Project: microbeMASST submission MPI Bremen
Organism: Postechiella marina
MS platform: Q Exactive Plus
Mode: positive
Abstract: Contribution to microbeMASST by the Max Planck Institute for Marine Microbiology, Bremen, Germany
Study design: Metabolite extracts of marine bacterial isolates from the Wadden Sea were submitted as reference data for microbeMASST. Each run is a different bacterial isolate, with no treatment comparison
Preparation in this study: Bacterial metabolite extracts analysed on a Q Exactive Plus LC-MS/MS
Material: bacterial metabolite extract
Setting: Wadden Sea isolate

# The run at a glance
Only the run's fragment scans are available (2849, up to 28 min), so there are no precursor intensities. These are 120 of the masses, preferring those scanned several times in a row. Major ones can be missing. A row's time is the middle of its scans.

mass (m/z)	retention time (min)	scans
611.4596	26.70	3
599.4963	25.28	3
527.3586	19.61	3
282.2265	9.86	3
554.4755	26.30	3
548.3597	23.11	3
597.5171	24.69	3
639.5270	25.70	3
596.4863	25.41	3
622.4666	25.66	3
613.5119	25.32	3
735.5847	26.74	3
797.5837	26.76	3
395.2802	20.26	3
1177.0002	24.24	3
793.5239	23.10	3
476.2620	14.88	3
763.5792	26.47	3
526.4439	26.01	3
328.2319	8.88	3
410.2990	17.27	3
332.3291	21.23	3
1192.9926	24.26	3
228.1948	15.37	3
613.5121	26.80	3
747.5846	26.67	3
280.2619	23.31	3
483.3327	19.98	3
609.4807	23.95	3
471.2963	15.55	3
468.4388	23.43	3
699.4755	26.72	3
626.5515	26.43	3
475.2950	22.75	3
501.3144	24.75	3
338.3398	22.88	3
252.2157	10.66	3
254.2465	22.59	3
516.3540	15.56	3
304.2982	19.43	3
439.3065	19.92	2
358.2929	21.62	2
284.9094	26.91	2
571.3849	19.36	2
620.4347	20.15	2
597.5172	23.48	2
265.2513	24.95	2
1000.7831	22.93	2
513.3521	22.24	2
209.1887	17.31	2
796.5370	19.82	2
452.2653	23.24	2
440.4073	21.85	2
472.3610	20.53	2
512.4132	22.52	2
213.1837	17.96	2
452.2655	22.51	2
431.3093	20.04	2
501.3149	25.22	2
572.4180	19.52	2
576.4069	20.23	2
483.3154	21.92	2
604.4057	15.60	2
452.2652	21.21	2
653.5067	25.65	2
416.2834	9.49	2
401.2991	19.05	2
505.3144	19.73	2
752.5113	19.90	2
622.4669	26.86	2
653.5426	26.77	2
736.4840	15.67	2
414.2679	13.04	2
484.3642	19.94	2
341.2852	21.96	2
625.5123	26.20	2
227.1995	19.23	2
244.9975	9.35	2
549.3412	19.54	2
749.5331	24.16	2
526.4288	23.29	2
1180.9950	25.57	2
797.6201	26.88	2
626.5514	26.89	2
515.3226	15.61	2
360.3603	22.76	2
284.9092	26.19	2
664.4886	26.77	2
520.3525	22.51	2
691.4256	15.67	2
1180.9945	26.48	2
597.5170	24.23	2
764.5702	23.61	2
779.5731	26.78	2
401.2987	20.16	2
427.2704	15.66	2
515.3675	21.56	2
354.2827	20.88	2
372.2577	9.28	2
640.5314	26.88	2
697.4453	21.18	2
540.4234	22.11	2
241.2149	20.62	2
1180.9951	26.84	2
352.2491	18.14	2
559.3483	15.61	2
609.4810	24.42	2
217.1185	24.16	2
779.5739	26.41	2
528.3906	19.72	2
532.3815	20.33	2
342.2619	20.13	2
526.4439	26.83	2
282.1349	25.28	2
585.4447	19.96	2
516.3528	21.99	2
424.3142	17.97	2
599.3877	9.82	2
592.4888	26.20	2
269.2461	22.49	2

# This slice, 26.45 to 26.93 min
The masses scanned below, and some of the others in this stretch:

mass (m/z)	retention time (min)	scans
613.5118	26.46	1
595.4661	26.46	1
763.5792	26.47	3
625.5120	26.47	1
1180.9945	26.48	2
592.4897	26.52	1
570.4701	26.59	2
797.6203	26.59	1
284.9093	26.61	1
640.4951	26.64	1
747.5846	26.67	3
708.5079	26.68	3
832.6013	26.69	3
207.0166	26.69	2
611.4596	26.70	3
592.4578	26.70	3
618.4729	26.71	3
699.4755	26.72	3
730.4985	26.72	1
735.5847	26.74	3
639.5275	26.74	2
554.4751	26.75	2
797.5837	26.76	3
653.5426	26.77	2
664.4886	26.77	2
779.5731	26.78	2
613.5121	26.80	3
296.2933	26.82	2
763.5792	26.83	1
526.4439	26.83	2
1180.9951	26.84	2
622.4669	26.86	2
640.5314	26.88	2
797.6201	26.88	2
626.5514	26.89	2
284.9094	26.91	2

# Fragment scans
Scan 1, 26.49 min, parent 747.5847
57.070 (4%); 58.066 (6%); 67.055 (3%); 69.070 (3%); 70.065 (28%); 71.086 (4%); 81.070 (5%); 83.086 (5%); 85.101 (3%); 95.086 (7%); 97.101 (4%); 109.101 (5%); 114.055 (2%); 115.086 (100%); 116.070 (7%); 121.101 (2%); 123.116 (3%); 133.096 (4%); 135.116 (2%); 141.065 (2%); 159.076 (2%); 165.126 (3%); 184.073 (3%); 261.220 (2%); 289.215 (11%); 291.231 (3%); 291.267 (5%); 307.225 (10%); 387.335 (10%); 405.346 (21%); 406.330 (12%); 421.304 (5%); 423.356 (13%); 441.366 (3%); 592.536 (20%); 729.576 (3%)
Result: Tentative composition C44H79N2O7+. Confidence 0.81.
Assigned peaks:
  423.356: C25H47N2O3+
  421.304: C24H41N2O4+
  406.330: C25H44NO3+
  405.346: C25H45N2O2+
  387.335: C25H43N2O+
  307.225: C19H31O3+
  291.267: C20H35O+
  289.215: C19H29O2+
  133.096: C5H13N2O2+
  116.070: C5H10NO2+
  115.086: C5H11N2O+
  109.101: C8H13+
  95.086: C7H11+
  83.086: C6H11+
  81.070: C6H9+
  70.065: C4H8N+
  58.066: C3H8N+

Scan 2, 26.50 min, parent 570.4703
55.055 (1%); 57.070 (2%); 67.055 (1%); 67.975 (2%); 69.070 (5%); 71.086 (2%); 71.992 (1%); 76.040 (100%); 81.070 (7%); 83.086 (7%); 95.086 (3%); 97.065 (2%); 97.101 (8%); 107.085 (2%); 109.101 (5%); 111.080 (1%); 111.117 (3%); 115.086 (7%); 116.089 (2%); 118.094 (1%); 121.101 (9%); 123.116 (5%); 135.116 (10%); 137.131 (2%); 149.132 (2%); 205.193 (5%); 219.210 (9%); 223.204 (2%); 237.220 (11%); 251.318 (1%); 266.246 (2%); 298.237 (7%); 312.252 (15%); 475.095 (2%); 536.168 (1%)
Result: Likely formula C33H63NO6 ([M+H]+, ion C33H64NO6+). Confidence 0.80. Class: Carboxylic acids and derivatives.
Assigned peaks:
  312.252: C18H34NO3+
  298.237: C17H32NO3+
  237.220: C16H29O+
  219.210: C16H27+
  135.116: C10H15+
  123.116: C9H15+
  121.101: C9H13+
  109.101: C8H13+
  97.101: C7H13+
  83.086: C6H11+
  81.070: C6H9+
  76.040: C2H6NO2+
  69.070: C5H9+

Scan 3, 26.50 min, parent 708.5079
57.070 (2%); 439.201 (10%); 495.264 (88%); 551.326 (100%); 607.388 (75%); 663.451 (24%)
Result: Mass differences fit C2H7N to 663.451. Formula candidates: C44H71NO4P+ 0.09. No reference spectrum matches.

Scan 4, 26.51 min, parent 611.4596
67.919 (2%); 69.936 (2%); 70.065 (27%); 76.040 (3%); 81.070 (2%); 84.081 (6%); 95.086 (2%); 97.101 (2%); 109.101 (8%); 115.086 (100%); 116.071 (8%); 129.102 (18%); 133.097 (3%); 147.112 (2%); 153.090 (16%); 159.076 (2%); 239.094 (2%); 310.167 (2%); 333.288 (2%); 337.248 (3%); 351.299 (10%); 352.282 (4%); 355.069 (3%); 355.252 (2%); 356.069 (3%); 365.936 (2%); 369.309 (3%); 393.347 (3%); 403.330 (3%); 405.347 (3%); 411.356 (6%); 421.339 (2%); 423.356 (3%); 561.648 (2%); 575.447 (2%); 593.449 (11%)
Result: Likely formula C34H62N2O7 ([M+H]+, ion C34H63N2O7+). Confidence 0.91. Class: Carboxylic acids and derivatives. A better scan would help confirm this.
Assigned peaks:
  593.449: C34H61N2O6+ loss of H2O
  351.299: C21H39N2O2+
  153.090: C9H13O2+
  129.102: C6H13N2O+
  116.071: C5H10NO2+
  115.086: C5H11N2O+
  109.101: C8H13+
  84.081: C5H10N+
  70.065: C4H8N+
Possible structures for C34H62N2O7 [M+H]+ (probability):
  CCCCCC=CCCCCCCCC(=O)OC(CCCCCC)CCCCCCC(=O)NCC(=O)NC(CO)C(=O)O, p=0.09
  CC(C)CCCCCCCC=CCCC(=O)OC(CCCCCCCCC(C)C)CC(=O)NCC(=O)NC(CO)C(=O)O (in silico), p=0.03
  none of these, p=0.88

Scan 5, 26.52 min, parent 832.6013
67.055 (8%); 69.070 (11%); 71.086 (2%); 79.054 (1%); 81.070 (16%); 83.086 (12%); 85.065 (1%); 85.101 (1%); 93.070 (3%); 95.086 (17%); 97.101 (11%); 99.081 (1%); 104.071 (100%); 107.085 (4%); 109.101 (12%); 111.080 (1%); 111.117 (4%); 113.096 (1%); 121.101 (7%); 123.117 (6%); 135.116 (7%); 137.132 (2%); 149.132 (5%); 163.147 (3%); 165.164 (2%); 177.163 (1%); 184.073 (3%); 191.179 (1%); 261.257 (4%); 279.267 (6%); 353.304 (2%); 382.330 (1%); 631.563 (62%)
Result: Small ions: 135.116 C10H15+, 123.117 C9H15+, 121.101 C9H13+, 109.101 C8H13+, 104.071 C4H10NO2+, 97.101 C7H13+, 95.086 C7H11+, 83.086 C6H11+, 81.070 C6H9+, 69.070 C5H9+, 67.055 C5H7+. No confident formula. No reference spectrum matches.

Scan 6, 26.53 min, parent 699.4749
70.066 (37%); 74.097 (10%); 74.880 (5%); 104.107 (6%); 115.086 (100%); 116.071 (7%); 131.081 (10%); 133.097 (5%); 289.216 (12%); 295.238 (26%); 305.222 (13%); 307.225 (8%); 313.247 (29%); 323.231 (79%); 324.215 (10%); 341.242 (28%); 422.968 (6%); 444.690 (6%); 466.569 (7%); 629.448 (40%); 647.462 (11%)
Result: Small ions: 133.097 C5H13N2O2+, 131.081 C5H11N2O2+, 116.071 C5H10NO2+, 115.086 C5H11N2O+, 104.107 C5H14NO+, 74.097 C4H12N+, 70.066 C4H8N+. Often a marker: 70.066 (proline immonium); isomers are possible. Formula candidates: C37H67N2O10+ 0.11. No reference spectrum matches.

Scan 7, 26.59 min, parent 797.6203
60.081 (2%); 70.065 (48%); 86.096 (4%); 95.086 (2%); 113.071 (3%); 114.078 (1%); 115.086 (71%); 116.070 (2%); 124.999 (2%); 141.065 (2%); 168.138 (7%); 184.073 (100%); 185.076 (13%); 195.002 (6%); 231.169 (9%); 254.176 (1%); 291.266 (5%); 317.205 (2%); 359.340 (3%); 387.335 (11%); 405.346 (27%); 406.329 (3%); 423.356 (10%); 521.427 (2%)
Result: Small ions: 115.086 C5H11N2O+, 70.065 C4H8N+. Often a marker: 70.065 (proline immonium); isomers are possible. No confident formula. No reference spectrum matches.

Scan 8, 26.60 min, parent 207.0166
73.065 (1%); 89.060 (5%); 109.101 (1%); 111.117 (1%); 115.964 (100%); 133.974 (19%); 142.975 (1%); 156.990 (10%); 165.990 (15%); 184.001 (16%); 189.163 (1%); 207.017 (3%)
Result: Reads as inorganic or metal-containing ion. Confidence 0.80.

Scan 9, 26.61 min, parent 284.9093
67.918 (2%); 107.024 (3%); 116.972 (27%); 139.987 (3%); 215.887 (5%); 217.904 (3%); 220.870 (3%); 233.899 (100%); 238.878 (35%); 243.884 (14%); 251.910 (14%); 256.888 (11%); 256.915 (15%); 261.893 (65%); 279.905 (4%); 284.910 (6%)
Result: Reads as inorganic or metal-containing ion. Confidence 0.80.

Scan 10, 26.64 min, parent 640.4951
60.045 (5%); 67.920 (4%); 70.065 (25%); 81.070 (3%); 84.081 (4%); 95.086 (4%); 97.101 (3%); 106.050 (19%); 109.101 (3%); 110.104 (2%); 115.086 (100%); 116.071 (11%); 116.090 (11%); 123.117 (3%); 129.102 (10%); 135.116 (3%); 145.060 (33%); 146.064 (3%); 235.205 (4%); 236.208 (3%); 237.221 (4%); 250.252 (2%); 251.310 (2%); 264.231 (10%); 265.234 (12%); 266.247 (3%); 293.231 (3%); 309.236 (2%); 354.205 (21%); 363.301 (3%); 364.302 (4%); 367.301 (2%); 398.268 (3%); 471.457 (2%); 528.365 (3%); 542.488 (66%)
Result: Tentative composition C36H67N2O7+. The selected precursor is its M+1 isotope peak. Confidence 0.74.

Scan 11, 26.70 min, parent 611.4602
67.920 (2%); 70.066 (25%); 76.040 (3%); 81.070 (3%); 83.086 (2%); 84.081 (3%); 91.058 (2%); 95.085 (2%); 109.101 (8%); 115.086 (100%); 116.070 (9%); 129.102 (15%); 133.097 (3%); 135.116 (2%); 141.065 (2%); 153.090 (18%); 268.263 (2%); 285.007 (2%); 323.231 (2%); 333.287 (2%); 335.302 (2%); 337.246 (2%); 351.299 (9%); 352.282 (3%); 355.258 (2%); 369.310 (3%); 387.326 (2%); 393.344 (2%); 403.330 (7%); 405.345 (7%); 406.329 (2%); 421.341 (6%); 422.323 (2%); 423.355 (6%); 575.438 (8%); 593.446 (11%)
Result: Likely formula C34H62N2O7 ([M+H]+, ion C34H63N2O7+). Confidence 0.91. Class: Carboxylic acids and derivatives. A better scan would help confirm this.
Assigned peaks:
  421.341: C25H45N2O3+
  403.330: C25H43N2O2+
  351.299: C21H39N2O2+
  153.090: C9H13O2+
  129.102: C6H13N2O+
  116.070: C5H10NO2+
  115.086: C5H11N2O+
  109.101: C8H13+
  70.066: C4H8N+
Possible structures for C34H62N2O7 [M+H]+ (probability):
  CCCCCC=CCCCCCCCC(=O)OC(CCCCCC)CCCCCCC(=O)NCC(=O)NC(CO)C(=O)O, p=0.09
  CC(C)CCCCCCCC=CCCC(=O)OC(CCCCCCCCC(C)C)CC(=O)NCC(=O)NC(CO)C(=O)O (in silico), p=0.03
  none of these, p=0.88

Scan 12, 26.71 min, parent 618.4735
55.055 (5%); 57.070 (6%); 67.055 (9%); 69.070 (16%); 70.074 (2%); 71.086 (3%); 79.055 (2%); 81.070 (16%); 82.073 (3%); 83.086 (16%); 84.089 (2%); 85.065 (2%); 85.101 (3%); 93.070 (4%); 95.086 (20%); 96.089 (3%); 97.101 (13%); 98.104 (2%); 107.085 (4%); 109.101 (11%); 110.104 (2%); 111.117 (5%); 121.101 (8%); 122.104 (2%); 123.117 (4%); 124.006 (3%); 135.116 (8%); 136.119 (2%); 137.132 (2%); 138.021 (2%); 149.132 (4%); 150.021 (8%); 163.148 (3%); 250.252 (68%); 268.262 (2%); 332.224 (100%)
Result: The ion is C34H68NO6S+. Confidence 0.99. Class: Fatty Acyls.
Assigned peaks:
  332.224: C17H34NO3S+
  250.252: C17H32N+
  150.021: C4H8NO3S+
  149.132: C11H17+
  135.116: C10H15+
  123.117: C9H15+
  121.101: C9H13+
  111.117: C8H15+
  109.101: C8H13+
  107.085: C8H11+
  97.101: C7H13+
  95.086: C7H11+
  93.070: C7H9+
  83.086: C6H11+
  81.070: C6H9+
  69.070: C5H9+
  67.055: C5H7+
  57.070: C4H9+
  55.055: C4H7+

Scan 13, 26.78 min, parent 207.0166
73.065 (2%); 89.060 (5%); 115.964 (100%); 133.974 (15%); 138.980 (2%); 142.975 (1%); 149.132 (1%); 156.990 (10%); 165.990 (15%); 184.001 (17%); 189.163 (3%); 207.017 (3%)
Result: Reads as inorganic or metal-containing ion. Confidence 0.80.

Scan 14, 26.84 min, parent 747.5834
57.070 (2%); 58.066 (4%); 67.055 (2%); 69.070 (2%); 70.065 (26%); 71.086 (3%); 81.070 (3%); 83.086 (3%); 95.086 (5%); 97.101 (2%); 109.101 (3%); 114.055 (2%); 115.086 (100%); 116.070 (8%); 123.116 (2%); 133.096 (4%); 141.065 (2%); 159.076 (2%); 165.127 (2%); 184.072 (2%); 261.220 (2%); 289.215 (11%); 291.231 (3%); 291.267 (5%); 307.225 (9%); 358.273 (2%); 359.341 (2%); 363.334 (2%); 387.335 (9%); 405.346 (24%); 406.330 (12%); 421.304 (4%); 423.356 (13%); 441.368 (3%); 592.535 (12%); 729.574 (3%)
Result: Tentative composition C44H79N2O7+. Confidence 0.81.
Assigned peaks:
  423.356: C25H47N2O3+
  421.304: C24H41N2O4+
  406.330: C25H44NO3+
  405.346: C25H45N2O2+
  387.335: C25H43N2O+
  307.225: C19H31O3+
  291.267: C20H35O+
  289.215: C19H29O2+
  116.070: C5H10NO2+
  115.086: C5H11N2O+
  95.086: C7H11+
  70.065: C4H8N+

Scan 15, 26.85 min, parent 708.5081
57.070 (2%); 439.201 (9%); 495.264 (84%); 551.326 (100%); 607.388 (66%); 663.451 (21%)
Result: Mass differences fit C2H7N to 663.451. Formula candidates: C44H71NO4P+ 0.09. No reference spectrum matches.

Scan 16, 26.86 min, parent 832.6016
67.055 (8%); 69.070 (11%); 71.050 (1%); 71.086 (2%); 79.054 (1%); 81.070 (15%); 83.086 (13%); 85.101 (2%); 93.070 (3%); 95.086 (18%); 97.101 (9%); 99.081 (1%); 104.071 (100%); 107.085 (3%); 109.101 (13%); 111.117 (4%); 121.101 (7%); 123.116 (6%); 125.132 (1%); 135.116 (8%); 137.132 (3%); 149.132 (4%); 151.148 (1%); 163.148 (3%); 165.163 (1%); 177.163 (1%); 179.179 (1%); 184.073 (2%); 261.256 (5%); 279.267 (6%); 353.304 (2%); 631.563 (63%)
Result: Small ions: 135.116 C10H15+, 123.116 C9H15+, 121.101 C9H13+, 109.101 C8H13+, 104.071 C4H10NO2+, 97.101 C7H13+, 95.086 C7H11+, 83.086 C6H11+, 81.070 C6H9+, 69.070 C5H9+, 67.055 C5H7+. No confident formula. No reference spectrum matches.

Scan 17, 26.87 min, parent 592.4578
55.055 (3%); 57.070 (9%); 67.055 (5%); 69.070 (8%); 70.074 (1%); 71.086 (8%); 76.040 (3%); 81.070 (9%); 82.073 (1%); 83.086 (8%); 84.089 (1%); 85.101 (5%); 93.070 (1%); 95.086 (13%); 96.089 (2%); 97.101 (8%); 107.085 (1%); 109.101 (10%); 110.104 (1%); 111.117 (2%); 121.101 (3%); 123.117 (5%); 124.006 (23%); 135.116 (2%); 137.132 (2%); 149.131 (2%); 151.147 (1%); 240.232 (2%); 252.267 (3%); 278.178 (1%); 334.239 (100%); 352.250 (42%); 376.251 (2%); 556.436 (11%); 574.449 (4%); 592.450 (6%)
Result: Likely formula C32H65NO6S ([M+H]+, ion C32H66NO6S+). Confidence 0.94. Class: Fatty Acyls.
Assigned peaks:
  574.449: C32H64NO5S+ loss of H2O
  556.436: C32H62NO4S+ loss of 2 H2O
  352.250: C17H38NO4S+
  334.239: C17H36NO3S+
  124.006: C2H6NO3S+
  123.117: C9H15+
  109.101: C8H13+
  97.101: C7H13+
  95.086: C7H11+
  85.101: C6H13+
  83.086: C6H11+
  81.070: C6H9+
  71.086: C5H11+
  69.070: C5H9+
  67.055: C5H7+
  57.070: C4H9+
Possible structures for C32H65NO6S [M+H]+ (probability):
  CC(C)CCCCCCCCCCCC(O)C(CS(=O)(=O)O)NC(=O)C(O)CCCCCCCCCCC(C)C, p=0.23
  CCCCCCCCCCCCCCC(O)C(CS(=O)(=O)O)NC(=O)C(O)CCCCCCCCCCCCC, p=0.03
  none of these, p=0.74

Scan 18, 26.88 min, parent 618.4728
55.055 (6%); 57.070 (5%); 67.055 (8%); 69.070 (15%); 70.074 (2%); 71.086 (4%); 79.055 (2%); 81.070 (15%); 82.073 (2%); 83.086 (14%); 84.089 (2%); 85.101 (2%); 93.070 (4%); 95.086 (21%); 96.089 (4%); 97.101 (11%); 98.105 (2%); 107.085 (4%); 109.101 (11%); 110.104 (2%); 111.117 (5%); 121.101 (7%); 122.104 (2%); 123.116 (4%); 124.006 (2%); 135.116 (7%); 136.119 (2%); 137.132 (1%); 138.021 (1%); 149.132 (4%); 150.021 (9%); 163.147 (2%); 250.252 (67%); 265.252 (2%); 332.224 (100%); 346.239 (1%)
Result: The ion is C34H68NO6S+. Confidence 0.99. Class: Fatty Acyls.
Assigned peaks:
  332.224: C17H34NO3S+
  250.252: C17H32N+
  150.021: C4H8NO3S+
  149.132: C11H17+
  135.116: C10H15+
  123.116: C9H15+
  121.101: C9H13+
  111.117: C8H15+
  109.101: C8H13+
  97.101: C7H13+
  95.086: C7H11+
  83.086: C6H11+
  81.070: C6H9+
  69.070: C5H9+
  67.055: C5H7+
  57.070: C4H9+
  55.055: C4H7+

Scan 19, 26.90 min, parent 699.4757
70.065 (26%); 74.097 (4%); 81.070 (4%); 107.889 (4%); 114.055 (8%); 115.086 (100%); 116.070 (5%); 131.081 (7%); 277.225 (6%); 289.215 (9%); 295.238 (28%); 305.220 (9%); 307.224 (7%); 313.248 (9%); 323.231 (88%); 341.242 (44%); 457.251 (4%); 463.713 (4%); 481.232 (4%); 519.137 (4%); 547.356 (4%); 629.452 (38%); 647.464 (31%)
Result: Small ions: 131.081 C5H11N2O2+, 116.070 C5H10NO2+, 115.086 C5H11N2O+, 114.055 C5H8NO2+, 70.065 C4H8N+. Often a marker: 70.065 (proline immonium); isomers are possible. Formula candidates: C37H67N2O10+ 0.15. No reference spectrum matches.

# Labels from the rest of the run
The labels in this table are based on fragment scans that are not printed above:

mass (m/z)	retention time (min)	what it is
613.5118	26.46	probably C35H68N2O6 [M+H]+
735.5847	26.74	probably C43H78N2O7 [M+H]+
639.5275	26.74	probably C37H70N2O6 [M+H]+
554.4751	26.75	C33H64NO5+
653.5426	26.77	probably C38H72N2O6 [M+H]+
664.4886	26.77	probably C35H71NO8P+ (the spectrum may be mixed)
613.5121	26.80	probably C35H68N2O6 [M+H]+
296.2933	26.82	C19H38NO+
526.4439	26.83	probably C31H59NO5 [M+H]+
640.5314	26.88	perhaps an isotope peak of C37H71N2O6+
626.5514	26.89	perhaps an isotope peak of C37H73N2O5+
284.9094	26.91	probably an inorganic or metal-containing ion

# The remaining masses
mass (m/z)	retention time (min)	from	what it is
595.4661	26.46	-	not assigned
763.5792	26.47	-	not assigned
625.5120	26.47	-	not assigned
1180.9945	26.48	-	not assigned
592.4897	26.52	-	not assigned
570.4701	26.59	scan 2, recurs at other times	probably C33H63NO6 [M+H]+ (perhaps background, or a peak's tail)
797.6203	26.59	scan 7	not assigned
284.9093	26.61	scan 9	probably an inorganic or metal-containing ion
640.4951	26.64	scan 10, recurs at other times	perhaps an isotope peak of C36H67N2O7+ (perhaps background, or a peak's tail)
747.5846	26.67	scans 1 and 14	tentatively C44H79N2O7+
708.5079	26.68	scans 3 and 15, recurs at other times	not assigned (perhaps background, or a peak's tail)
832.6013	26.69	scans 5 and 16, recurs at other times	not assigned (perhaps background, or a peak's tail)
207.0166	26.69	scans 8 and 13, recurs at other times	probably an inorganic or metal-containing ion (perhaps background, or a peak's tail)
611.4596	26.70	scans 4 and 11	probably C34H62N2O7 [M+H]+
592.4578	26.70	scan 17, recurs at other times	probably C32H65NO6S [M+H]+ (perhaps background, or a peak's tail)
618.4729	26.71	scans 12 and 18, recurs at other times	C34H68NO6S+ (perhaps background, or a peak's tail)
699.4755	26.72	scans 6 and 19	not assigned
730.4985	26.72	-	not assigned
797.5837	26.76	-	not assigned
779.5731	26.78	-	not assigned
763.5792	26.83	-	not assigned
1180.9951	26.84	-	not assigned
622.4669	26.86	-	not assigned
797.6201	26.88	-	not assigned